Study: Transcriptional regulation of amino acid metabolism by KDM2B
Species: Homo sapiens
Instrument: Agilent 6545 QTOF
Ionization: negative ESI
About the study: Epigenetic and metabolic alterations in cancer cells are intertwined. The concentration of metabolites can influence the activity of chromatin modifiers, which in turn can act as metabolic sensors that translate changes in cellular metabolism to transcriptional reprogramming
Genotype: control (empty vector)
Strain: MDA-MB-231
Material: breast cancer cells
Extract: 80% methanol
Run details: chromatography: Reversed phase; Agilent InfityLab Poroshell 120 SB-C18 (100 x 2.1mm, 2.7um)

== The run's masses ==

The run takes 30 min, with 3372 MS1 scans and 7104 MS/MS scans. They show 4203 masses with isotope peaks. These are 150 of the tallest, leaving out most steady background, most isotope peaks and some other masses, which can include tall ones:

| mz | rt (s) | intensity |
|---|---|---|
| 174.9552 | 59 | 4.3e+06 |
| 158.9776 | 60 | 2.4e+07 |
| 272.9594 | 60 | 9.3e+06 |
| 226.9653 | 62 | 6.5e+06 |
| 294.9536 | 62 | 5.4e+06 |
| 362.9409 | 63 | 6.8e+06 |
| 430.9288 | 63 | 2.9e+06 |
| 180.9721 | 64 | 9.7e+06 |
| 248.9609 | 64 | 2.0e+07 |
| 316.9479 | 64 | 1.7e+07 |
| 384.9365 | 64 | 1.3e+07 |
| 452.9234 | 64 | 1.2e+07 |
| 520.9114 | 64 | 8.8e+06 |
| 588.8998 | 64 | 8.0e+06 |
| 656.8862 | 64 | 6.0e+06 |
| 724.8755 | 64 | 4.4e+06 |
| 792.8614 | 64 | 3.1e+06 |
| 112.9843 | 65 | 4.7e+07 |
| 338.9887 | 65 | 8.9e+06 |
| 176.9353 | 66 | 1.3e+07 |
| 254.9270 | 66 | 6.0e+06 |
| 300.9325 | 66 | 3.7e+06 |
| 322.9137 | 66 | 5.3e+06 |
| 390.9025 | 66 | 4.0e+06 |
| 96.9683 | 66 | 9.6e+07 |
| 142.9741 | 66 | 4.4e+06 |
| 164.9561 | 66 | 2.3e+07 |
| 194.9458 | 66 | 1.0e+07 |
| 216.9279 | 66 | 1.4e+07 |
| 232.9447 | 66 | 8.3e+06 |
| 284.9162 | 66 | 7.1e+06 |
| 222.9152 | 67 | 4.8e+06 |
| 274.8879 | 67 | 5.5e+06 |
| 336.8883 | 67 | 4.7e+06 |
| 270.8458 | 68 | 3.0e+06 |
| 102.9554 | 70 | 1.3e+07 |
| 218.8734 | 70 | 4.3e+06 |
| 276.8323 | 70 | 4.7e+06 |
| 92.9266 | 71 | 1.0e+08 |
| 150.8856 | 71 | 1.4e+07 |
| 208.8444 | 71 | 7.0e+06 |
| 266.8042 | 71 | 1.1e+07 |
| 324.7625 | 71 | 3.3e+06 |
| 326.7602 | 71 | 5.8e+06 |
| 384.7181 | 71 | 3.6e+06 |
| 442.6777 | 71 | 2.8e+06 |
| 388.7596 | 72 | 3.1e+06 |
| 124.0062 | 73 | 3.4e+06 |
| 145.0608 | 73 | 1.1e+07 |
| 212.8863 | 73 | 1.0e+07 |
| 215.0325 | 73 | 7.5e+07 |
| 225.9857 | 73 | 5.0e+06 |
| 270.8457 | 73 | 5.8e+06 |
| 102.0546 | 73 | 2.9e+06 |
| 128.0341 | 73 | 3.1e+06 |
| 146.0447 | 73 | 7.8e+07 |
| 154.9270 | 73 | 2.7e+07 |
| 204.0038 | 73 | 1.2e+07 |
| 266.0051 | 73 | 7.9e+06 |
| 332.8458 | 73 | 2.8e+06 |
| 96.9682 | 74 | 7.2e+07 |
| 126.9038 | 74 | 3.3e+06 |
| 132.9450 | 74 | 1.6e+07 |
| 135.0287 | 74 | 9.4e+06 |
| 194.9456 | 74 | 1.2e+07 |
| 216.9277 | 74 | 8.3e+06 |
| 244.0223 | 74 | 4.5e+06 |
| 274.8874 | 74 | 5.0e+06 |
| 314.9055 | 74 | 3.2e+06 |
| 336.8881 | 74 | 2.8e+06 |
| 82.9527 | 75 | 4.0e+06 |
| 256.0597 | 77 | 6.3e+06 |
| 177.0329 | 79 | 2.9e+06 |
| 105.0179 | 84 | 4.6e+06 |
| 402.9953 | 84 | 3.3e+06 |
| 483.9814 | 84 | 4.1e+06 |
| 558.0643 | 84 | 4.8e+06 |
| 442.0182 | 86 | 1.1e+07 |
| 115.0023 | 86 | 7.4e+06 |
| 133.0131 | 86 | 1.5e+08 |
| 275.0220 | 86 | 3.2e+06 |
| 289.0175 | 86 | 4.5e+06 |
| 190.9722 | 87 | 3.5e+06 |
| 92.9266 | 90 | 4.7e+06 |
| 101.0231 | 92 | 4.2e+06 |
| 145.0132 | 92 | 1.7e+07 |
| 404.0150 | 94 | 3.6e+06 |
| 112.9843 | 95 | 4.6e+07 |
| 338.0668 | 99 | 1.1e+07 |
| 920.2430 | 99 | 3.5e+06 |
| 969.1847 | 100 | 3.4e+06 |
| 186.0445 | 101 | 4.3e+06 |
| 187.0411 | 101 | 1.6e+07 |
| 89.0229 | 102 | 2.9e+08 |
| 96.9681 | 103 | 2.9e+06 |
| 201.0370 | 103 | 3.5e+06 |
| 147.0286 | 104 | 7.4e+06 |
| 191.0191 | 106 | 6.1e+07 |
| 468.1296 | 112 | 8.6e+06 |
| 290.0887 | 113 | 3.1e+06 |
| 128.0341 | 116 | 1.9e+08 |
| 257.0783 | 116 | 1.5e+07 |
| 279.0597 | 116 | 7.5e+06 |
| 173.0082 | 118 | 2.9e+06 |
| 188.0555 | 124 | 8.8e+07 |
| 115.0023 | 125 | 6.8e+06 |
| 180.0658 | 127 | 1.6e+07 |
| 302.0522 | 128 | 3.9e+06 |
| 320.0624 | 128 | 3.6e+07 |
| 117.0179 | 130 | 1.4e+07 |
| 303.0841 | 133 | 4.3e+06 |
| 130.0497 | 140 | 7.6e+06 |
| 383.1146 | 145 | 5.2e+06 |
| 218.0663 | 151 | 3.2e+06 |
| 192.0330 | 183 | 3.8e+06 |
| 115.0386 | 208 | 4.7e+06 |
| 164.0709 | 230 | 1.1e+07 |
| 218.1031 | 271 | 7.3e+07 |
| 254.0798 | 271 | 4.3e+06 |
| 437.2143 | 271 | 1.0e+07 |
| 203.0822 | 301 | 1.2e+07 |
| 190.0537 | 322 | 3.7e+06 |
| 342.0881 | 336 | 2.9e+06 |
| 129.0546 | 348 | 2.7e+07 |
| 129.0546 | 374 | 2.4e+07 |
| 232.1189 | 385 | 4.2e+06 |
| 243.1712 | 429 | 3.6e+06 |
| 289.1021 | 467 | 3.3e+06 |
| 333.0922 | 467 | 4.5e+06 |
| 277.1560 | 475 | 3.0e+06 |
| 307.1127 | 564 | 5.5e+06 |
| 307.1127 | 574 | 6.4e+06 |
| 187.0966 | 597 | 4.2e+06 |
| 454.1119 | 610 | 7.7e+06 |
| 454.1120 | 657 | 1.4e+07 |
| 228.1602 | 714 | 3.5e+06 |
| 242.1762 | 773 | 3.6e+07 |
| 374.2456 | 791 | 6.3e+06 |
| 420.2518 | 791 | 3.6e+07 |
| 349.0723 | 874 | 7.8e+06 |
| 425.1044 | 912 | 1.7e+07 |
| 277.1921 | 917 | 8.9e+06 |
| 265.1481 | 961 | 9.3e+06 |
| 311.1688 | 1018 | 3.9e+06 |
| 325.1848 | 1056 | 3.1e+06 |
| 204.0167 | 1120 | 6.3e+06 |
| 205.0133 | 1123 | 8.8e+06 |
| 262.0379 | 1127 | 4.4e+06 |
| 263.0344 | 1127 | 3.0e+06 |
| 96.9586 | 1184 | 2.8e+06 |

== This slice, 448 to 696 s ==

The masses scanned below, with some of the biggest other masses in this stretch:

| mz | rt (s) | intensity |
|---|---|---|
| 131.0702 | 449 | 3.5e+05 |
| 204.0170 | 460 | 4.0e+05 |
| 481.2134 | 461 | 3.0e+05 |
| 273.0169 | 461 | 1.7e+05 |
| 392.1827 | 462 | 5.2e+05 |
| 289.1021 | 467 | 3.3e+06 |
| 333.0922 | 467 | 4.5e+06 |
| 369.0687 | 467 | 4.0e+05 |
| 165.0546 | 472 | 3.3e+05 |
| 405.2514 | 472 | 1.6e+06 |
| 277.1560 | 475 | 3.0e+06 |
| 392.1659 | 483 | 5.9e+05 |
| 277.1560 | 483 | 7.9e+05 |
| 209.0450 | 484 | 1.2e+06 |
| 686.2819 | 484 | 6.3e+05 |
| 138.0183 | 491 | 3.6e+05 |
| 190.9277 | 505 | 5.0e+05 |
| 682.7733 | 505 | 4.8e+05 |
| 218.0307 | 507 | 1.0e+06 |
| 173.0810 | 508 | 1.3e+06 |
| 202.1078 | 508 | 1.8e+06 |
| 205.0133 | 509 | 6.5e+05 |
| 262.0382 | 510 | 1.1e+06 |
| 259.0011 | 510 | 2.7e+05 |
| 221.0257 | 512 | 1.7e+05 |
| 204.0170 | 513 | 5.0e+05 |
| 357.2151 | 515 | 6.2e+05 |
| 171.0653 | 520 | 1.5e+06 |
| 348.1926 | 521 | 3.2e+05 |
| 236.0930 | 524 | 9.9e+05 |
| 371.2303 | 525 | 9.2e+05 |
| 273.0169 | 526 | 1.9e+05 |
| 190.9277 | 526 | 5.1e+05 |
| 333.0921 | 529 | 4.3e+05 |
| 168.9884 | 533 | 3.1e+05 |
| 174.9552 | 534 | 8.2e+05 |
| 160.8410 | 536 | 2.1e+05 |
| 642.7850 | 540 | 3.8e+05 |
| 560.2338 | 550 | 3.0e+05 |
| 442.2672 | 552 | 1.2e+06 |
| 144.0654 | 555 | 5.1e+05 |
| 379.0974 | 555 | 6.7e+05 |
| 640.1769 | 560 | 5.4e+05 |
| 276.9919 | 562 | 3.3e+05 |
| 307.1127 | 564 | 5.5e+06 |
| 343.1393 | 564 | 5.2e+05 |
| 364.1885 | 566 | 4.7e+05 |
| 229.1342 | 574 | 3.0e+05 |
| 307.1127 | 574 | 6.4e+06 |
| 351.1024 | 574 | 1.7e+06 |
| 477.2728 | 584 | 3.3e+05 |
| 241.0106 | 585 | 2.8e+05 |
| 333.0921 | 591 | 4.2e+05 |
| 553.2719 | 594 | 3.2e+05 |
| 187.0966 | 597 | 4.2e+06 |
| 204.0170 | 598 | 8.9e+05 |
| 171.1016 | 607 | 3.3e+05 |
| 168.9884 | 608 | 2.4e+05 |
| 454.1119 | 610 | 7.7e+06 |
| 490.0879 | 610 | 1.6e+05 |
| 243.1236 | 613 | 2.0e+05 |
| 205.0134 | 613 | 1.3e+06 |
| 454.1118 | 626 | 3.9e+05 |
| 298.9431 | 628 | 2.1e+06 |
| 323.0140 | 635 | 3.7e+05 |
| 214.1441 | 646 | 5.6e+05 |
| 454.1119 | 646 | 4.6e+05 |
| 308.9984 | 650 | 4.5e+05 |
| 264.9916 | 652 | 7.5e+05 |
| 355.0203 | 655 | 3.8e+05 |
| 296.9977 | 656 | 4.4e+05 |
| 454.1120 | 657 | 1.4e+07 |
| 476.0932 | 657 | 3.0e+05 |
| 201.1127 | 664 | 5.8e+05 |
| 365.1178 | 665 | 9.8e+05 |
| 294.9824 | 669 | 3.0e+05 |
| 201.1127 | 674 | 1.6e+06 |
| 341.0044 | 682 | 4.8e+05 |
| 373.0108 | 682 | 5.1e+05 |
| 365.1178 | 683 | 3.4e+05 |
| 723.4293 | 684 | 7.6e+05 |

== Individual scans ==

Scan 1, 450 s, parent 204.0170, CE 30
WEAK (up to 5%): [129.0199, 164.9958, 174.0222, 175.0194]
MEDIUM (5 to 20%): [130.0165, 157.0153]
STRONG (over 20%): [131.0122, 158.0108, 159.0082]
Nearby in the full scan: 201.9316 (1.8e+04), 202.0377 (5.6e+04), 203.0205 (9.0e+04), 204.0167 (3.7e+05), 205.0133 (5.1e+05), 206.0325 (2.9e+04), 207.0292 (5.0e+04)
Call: Neutral losses: CH2O2 to 158.0108, C2H2O3 to 130.0165. No formula scored well. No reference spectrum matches.

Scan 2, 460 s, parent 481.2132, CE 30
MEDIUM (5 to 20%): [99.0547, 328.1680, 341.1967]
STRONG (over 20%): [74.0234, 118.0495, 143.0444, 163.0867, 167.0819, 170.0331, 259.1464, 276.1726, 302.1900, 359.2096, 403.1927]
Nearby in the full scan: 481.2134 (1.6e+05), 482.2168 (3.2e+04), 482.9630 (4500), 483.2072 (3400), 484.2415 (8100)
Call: C22H33N4O6S-; most likely C22H34N4O6S as [M-H]-. No structure assigned. Confidence 0.95. Likely class: Polypeptides.
Peak formulas, by exact mass:
  74.0234 C2H4NO2-
  99.0547 C4H7N2O-
  118.0495 C4H8NO3-
  143.0444 C5H7N2O3-
  163.0867 C9H11N2O-
  167.0819 C8H11N2O2-
  328.1680 C15H26N3O3S-
Chance of each structure for C22H34N4O6S [M-H]-:
  CCC(C)C(NC(=O)C(N)Cc1ccccc1)C(=O)NC(CS)C(=O)NC(C(=O)O)C(C)O (in silico): 0.06
  CC(C)CC(NC(=O)C(N)Cc1ccccc1)C(=O)NC(CS)C(=O)NC(C(=O)O)C(C)O (in silico): 0.05
  other: 0.89

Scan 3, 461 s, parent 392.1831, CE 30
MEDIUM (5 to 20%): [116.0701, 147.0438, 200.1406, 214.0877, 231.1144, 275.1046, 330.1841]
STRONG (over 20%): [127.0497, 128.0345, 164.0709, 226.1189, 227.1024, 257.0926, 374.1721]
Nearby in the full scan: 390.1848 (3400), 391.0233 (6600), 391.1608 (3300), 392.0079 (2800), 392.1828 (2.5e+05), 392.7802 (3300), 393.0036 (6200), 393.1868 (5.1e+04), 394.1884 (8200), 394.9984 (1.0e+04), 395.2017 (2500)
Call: Tentatively Val-Glu-Phe, CC(C)C(N)C(=O)NC(CCC(=O)O)C(=O)NC(Cc1ccccc1)C(=O)O or a related isomer (C19H27N3O6, [M-H]-). Confidence 0.64.
Peak formulas, by exact mass:
  116.0701 C5H10NO2-
  127.0497 C5H7N2O2-
  128.0345 C5H6NO3-
  147.0438 C9H7O2-
  164.0709 C9H10NO2-
  227.1024 C10H15N2O4-
  257.0926 C17H11N3-•
  275.1046 C17H13N3O-•

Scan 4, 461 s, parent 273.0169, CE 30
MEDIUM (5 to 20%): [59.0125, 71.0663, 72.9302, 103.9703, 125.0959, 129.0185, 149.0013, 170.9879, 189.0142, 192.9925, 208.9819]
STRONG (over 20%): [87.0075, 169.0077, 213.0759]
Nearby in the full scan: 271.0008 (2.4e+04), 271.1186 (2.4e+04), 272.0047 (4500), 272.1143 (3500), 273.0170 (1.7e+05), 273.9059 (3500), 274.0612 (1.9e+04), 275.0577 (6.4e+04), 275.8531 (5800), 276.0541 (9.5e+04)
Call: No formula scored well. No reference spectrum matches.

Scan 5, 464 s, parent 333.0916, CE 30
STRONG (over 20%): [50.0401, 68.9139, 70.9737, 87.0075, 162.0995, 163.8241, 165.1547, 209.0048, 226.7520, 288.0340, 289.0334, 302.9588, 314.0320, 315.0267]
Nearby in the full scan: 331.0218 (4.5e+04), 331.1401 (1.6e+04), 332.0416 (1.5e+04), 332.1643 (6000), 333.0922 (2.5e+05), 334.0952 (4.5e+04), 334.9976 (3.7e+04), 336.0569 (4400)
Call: Tentative composition C16H17N2O4S-. This ion alone may not settle the call. Some main peaks are unassigned, so the spectrum may be mixed.

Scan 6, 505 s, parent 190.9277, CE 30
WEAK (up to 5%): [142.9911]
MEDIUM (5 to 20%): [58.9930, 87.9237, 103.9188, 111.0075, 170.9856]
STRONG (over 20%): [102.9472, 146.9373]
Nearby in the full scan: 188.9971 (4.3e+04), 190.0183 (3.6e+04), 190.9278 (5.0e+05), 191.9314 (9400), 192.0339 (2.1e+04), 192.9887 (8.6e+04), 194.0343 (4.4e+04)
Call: Likely inorganic or metal-containing ion. Confidence 0.80.

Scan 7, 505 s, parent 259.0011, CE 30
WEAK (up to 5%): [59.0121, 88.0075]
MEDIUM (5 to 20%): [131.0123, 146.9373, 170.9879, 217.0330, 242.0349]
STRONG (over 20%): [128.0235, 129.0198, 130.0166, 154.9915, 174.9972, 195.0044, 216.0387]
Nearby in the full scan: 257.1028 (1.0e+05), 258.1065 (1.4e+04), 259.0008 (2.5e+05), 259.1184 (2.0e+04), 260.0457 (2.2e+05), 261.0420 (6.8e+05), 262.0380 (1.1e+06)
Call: Tentative composition C10H8ClO6-. This ion alone may not settle the call.

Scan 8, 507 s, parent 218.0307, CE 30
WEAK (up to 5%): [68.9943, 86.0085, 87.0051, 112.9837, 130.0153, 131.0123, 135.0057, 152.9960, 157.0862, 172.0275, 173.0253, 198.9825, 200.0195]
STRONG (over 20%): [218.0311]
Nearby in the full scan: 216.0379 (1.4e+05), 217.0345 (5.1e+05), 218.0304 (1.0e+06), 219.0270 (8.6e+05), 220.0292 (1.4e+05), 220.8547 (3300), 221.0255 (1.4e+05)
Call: Neutral losses: H2O to 200.0195. No formula scored well. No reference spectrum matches.

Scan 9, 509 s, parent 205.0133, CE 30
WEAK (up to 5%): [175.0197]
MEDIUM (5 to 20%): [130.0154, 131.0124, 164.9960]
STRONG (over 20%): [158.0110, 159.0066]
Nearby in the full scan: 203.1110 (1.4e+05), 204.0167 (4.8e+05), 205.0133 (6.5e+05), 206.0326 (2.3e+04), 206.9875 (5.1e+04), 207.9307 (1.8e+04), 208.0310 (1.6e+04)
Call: Neutral losses: CH2O2 to 159.0066, C2H2O3 to 131.0124. Candidate ion formulas, none certain: C5H6ClN4O3-, score 0.78. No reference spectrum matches.

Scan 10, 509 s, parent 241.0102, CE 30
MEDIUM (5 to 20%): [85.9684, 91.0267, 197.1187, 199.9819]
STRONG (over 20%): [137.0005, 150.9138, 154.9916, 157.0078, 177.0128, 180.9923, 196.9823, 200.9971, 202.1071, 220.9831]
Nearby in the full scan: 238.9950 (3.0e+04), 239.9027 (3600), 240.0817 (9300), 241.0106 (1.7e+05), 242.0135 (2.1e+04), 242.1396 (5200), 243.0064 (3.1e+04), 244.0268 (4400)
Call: Tentative composition C6H4F7O2-. A better scan would help confirm this. Confidence 0.73.
Peak formulas, by exact mass:
  137.0005 C5HF4-
  157.0078 C5H2F5-
  177.0128 C5H3F6-
  196.9823 C4F7O-

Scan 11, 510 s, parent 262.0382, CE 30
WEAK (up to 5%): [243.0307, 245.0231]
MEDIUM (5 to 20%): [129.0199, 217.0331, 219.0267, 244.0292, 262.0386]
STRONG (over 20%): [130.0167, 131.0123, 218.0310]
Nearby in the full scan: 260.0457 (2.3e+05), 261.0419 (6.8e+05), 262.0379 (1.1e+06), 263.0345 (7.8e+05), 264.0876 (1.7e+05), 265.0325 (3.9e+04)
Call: Likely metal adduct ion. Confidence 0.60.

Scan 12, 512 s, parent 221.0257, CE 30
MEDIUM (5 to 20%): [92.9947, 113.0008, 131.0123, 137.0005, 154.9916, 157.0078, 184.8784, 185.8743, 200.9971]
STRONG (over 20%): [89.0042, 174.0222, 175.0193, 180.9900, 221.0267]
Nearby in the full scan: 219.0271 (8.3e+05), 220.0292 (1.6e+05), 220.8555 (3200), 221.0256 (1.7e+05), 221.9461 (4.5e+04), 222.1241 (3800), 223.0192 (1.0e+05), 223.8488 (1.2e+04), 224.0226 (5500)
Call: Neutral losses: CH2O2 to 175.0193, CH2O2 + H2O to 157.0078. No formula scored well. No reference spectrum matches.

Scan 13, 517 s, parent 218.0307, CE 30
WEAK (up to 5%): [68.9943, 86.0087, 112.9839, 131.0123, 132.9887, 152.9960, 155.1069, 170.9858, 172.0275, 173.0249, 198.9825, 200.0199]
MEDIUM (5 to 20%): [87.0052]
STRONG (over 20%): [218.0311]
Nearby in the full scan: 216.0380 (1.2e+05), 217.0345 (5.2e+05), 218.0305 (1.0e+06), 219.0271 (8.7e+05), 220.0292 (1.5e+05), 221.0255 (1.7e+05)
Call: No formula scored well. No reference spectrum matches.

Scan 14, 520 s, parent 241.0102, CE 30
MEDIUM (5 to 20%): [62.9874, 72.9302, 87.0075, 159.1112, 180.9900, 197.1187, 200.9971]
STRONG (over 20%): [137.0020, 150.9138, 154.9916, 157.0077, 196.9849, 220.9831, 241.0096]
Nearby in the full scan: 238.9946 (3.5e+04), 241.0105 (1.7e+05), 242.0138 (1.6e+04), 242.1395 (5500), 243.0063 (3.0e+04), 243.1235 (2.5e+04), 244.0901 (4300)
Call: The ion is C6H4F7O2-. A better scan would help confirm this.

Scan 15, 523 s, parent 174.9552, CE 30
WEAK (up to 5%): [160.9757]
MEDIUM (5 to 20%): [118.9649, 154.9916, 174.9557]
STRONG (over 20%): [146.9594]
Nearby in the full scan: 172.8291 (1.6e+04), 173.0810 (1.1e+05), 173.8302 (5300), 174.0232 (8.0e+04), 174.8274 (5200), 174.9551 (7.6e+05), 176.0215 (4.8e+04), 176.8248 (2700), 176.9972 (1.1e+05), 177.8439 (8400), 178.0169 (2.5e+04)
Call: Likely calcium adduct ion: CaC3H3O6-. A better scan would help confirm this. Confidence 0.84.

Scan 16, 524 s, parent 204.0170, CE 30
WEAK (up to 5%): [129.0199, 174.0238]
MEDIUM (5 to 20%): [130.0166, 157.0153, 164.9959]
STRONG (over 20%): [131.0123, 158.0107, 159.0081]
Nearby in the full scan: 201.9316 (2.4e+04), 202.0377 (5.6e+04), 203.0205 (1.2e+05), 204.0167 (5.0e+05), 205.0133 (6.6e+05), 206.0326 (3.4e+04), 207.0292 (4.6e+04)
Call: Neutral losses: CH2O2 to 158.0107, C2H2O3 to 130.0166. No formula scored well. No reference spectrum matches.

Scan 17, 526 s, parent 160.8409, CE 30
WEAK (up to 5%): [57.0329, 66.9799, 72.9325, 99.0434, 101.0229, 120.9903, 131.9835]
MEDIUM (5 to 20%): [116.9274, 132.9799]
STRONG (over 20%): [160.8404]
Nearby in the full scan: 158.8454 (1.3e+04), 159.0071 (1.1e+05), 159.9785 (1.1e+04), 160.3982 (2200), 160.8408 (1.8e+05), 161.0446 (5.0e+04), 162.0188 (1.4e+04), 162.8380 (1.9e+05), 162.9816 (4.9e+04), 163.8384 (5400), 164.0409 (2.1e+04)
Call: Likely inorganic or metal-containing ion. A better scan would help confirm this. Confidence 0.78.

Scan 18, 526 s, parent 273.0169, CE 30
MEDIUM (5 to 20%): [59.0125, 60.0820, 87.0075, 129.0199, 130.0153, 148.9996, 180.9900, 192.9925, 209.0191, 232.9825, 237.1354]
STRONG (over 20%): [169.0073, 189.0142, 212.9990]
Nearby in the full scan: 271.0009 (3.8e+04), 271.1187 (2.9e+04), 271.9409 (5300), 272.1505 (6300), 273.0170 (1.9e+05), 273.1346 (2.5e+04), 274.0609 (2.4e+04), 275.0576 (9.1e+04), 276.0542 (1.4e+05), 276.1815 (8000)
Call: No formula scored well. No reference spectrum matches.

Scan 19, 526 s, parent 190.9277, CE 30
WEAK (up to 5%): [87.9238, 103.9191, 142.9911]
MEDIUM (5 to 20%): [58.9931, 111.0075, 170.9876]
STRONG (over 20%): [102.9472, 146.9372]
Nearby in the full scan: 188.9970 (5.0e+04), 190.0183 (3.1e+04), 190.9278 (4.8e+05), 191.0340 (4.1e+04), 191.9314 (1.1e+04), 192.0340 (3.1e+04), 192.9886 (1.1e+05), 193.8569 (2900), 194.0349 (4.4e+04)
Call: Likely inorganic or metal-containing ion. Confidence 0.80.

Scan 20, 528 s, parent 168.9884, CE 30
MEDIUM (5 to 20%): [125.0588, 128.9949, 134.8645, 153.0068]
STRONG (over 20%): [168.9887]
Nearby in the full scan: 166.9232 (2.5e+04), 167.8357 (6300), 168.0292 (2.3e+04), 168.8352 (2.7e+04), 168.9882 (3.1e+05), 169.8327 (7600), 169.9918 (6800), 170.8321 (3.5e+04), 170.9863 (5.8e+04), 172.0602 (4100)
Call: Likely inorganic or metal-containing ion. A better scan would help confirm this. Confidence 0.78.

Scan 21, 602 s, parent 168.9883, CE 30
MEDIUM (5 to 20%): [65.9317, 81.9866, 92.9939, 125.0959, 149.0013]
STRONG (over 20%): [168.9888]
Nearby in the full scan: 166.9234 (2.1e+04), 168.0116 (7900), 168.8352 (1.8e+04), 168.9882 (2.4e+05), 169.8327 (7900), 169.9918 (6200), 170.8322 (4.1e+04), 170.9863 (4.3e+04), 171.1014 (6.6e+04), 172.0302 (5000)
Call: Likely inorganic or metal-containing ion. A better scan would help confirm this. Confidence 0.78.

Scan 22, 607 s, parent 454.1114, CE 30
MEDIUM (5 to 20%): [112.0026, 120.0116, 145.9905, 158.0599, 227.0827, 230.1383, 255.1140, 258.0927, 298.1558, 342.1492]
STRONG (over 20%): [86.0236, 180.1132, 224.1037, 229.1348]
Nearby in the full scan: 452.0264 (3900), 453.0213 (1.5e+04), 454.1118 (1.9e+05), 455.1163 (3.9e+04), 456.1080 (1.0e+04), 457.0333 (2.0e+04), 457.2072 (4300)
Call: Tentative composition C19H24N3O6S2-. Confidence 0.59.
Peak formulas, by exact mass:
  86.0236 C3H4NO2-
  112.0026 C4H2NO3-
  120.0116 C3H6NO2S-
  145.9905 C4H4NO3S-
  158.0599 C10H8NO-
  180.1132 C9H14N3O-
  224.1037 C12H16O4-•

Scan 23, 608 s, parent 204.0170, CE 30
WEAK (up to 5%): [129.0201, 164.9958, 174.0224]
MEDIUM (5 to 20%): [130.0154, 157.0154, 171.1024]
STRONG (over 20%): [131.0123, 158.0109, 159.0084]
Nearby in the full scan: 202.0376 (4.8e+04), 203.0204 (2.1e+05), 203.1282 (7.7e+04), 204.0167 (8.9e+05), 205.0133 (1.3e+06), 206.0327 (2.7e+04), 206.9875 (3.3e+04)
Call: Neutral losses: CH2O2 to 158.0109, C2H2O3 to 130.0154. No formula scored well. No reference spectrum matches.

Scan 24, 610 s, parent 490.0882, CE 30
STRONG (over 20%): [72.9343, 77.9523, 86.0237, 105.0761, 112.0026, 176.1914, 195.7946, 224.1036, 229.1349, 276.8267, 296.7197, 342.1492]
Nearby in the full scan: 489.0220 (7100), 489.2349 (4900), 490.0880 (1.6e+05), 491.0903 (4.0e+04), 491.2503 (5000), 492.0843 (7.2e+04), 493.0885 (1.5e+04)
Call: Candidate ion formulas, none certain: C15H26NO13P2-, score 0.22. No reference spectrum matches.

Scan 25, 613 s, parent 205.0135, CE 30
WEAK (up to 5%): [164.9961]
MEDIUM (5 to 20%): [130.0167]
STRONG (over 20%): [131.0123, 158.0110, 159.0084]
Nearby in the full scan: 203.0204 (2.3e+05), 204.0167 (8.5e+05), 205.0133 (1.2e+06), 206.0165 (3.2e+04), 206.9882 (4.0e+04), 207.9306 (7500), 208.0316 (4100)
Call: Tentative composition C10H5O5-. This ion alone may not settle the call. Confidence 0.73.

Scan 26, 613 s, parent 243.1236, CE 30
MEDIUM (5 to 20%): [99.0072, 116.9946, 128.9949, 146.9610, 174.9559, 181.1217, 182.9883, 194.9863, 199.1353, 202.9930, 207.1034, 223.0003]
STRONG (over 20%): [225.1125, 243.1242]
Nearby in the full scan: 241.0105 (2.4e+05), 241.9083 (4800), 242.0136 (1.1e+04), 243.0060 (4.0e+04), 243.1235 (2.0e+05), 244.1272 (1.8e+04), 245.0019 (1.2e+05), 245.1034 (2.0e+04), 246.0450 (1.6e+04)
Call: Candidate ion formulas, none certain: C12H19O5-, score 0.96. If right, neutral C12H20O5, [M-H]-. Under C12H19O5-: assigned product ions: 225.1125 C12H17O4-, 181.1217 C11H17O2-, 99.0072 C4H3O3-. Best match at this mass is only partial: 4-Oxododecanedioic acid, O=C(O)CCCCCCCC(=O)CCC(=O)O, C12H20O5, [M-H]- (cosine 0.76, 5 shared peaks).

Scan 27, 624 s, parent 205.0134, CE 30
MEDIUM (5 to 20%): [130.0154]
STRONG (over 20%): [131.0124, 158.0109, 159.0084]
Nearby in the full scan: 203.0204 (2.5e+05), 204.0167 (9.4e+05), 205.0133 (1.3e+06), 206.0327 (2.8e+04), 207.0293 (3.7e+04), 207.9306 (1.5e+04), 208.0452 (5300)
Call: Tentative composition C10H5O5-. This ion alone may not settle the call. Confidence 0.70.

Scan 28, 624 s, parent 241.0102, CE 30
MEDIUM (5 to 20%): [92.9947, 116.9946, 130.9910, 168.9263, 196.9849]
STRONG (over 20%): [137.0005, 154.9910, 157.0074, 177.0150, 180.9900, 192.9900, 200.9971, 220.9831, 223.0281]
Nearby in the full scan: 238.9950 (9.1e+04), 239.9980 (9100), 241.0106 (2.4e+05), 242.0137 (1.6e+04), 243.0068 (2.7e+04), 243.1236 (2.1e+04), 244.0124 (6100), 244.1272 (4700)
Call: Tentative composition C6H4F7O2-.

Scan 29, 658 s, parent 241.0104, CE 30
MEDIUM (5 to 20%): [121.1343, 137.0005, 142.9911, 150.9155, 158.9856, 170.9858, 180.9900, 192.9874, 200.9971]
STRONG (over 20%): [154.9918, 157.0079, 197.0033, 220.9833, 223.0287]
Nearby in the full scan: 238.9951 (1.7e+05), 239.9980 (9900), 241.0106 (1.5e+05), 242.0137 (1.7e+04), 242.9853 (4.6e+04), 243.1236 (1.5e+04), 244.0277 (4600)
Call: Tentative composition C6H4F7O2-. Confidence 0.81.
Peak formulas, by exact mass:
  137.0005 C5HF4-
  142.9911 C4F5-
  157.0079 C5H2F5-
  158.9856 C4F5O-
  170.9858 C5F5O-
  192.9874 C5F7-
  197.0033 C4H3F6O2-

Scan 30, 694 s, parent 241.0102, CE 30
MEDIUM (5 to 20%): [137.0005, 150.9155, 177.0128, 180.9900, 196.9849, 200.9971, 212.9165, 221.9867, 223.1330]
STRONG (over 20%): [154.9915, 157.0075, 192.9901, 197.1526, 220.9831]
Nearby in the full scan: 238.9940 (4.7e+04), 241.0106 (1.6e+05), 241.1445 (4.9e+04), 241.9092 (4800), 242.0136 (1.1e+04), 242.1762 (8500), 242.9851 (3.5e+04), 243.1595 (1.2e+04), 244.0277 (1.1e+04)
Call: Tentative composition C6H4F7O2-.

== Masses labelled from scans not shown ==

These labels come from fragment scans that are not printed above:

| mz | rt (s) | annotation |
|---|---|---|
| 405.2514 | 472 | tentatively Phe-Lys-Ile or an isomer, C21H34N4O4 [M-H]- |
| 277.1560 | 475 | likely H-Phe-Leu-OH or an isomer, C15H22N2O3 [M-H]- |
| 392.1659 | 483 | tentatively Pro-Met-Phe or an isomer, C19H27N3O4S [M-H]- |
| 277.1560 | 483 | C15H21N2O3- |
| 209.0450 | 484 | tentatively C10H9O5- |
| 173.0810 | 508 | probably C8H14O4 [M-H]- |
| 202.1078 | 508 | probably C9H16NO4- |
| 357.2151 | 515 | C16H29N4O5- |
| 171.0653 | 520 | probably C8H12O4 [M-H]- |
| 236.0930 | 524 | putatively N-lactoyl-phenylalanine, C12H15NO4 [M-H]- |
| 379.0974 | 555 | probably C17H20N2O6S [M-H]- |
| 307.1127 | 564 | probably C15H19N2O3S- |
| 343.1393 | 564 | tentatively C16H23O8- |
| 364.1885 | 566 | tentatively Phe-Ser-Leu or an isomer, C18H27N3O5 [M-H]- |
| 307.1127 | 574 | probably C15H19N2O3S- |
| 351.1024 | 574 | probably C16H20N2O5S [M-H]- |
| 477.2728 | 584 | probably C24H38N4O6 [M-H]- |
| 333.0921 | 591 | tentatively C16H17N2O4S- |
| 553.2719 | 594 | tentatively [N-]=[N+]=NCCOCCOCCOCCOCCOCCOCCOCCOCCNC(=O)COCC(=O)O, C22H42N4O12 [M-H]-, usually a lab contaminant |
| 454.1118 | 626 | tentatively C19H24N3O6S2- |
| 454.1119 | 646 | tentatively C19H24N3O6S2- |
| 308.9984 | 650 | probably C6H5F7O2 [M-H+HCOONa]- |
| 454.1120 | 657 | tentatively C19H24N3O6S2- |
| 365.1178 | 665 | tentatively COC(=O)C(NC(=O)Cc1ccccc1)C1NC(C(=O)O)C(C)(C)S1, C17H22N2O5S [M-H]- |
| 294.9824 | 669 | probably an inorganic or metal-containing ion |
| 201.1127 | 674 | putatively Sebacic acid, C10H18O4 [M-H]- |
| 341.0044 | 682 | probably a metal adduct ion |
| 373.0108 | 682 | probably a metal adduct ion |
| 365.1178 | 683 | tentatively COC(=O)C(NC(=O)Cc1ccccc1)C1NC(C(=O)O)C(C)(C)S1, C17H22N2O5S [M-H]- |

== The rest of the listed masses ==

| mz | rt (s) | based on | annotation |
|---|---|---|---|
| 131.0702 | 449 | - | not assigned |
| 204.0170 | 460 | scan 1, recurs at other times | not assigned (perhaps background, or a peak's tail) |
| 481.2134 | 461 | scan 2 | probably C22H34N4O6S [M-H]- |
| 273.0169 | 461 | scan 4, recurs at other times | not assigned (perhaps background, or a peak's tail) |
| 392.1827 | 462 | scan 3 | tentatively Val-Glu-Phe or an isomer, C19H27N3O6 [M-H]- |
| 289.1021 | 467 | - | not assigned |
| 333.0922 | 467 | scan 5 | tentatively C16H17N2O4S- (the spectrum may be mixed) |
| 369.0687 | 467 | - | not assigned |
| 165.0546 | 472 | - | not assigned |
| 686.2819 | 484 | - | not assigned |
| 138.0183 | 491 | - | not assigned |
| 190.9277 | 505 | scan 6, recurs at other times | probably an inorganic or metal-containing ion (perhaps background, or a peak's tail) |
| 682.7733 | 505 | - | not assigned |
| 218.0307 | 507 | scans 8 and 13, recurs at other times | not assigned (perhaps background, or a peak's tail) |
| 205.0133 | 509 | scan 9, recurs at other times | not assigned (perhaps background, or a peak's tail) |
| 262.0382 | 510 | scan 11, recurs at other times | probably a metal adduct ion (perhaps background, or a peak's tail) |
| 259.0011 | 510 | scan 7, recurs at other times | tentatively C10H8ClO6- (perhaps background, or a peak's tail) |
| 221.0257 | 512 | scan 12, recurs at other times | not assigned (perhaps background, or a peak's tail) |
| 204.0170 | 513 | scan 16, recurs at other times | not assigned (perhaps background, or a peak's tail) |
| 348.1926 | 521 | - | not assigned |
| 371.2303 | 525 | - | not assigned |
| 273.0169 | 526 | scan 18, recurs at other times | not assigned (perhaps background, or a peak's tail) |
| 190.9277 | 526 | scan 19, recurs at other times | probably an inorganic or metal-containing ion (perhaps background, or a peak's tail) |
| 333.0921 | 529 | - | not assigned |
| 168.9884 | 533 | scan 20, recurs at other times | probably an inorganic or metal-containing ion (perhaps background, or a peak's tail) |
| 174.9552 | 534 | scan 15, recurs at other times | probably a calcium adduct ion (perhaps background, or a peak's tail) |
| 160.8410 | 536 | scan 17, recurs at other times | probably an inorganic or metal-containing ion (perhaps background, or a peak's tail) |
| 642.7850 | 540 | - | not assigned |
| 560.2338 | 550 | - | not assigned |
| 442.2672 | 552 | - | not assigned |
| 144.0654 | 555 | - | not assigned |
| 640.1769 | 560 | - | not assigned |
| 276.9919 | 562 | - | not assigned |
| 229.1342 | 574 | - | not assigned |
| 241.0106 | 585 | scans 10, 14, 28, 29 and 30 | tentatively C6H4F7O2- |
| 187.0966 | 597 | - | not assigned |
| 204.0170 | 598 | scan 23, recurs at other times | not assigned (perhaps background, or a peak's tail) |
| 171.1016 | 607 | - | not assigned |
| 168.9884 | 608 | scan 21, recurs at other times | probably an inorganic or metal-containing ion (perhaps background, or a peak's tail) |
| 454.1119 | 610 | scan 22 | tentatively C19H24N3O6S2- |
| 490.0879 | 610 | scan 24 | not assigned |
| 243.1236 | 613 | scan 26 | not assigned |
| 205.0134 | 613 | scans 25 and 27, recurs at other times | tentatively C10H5O5- (perhaps background, or a peak's tail) |
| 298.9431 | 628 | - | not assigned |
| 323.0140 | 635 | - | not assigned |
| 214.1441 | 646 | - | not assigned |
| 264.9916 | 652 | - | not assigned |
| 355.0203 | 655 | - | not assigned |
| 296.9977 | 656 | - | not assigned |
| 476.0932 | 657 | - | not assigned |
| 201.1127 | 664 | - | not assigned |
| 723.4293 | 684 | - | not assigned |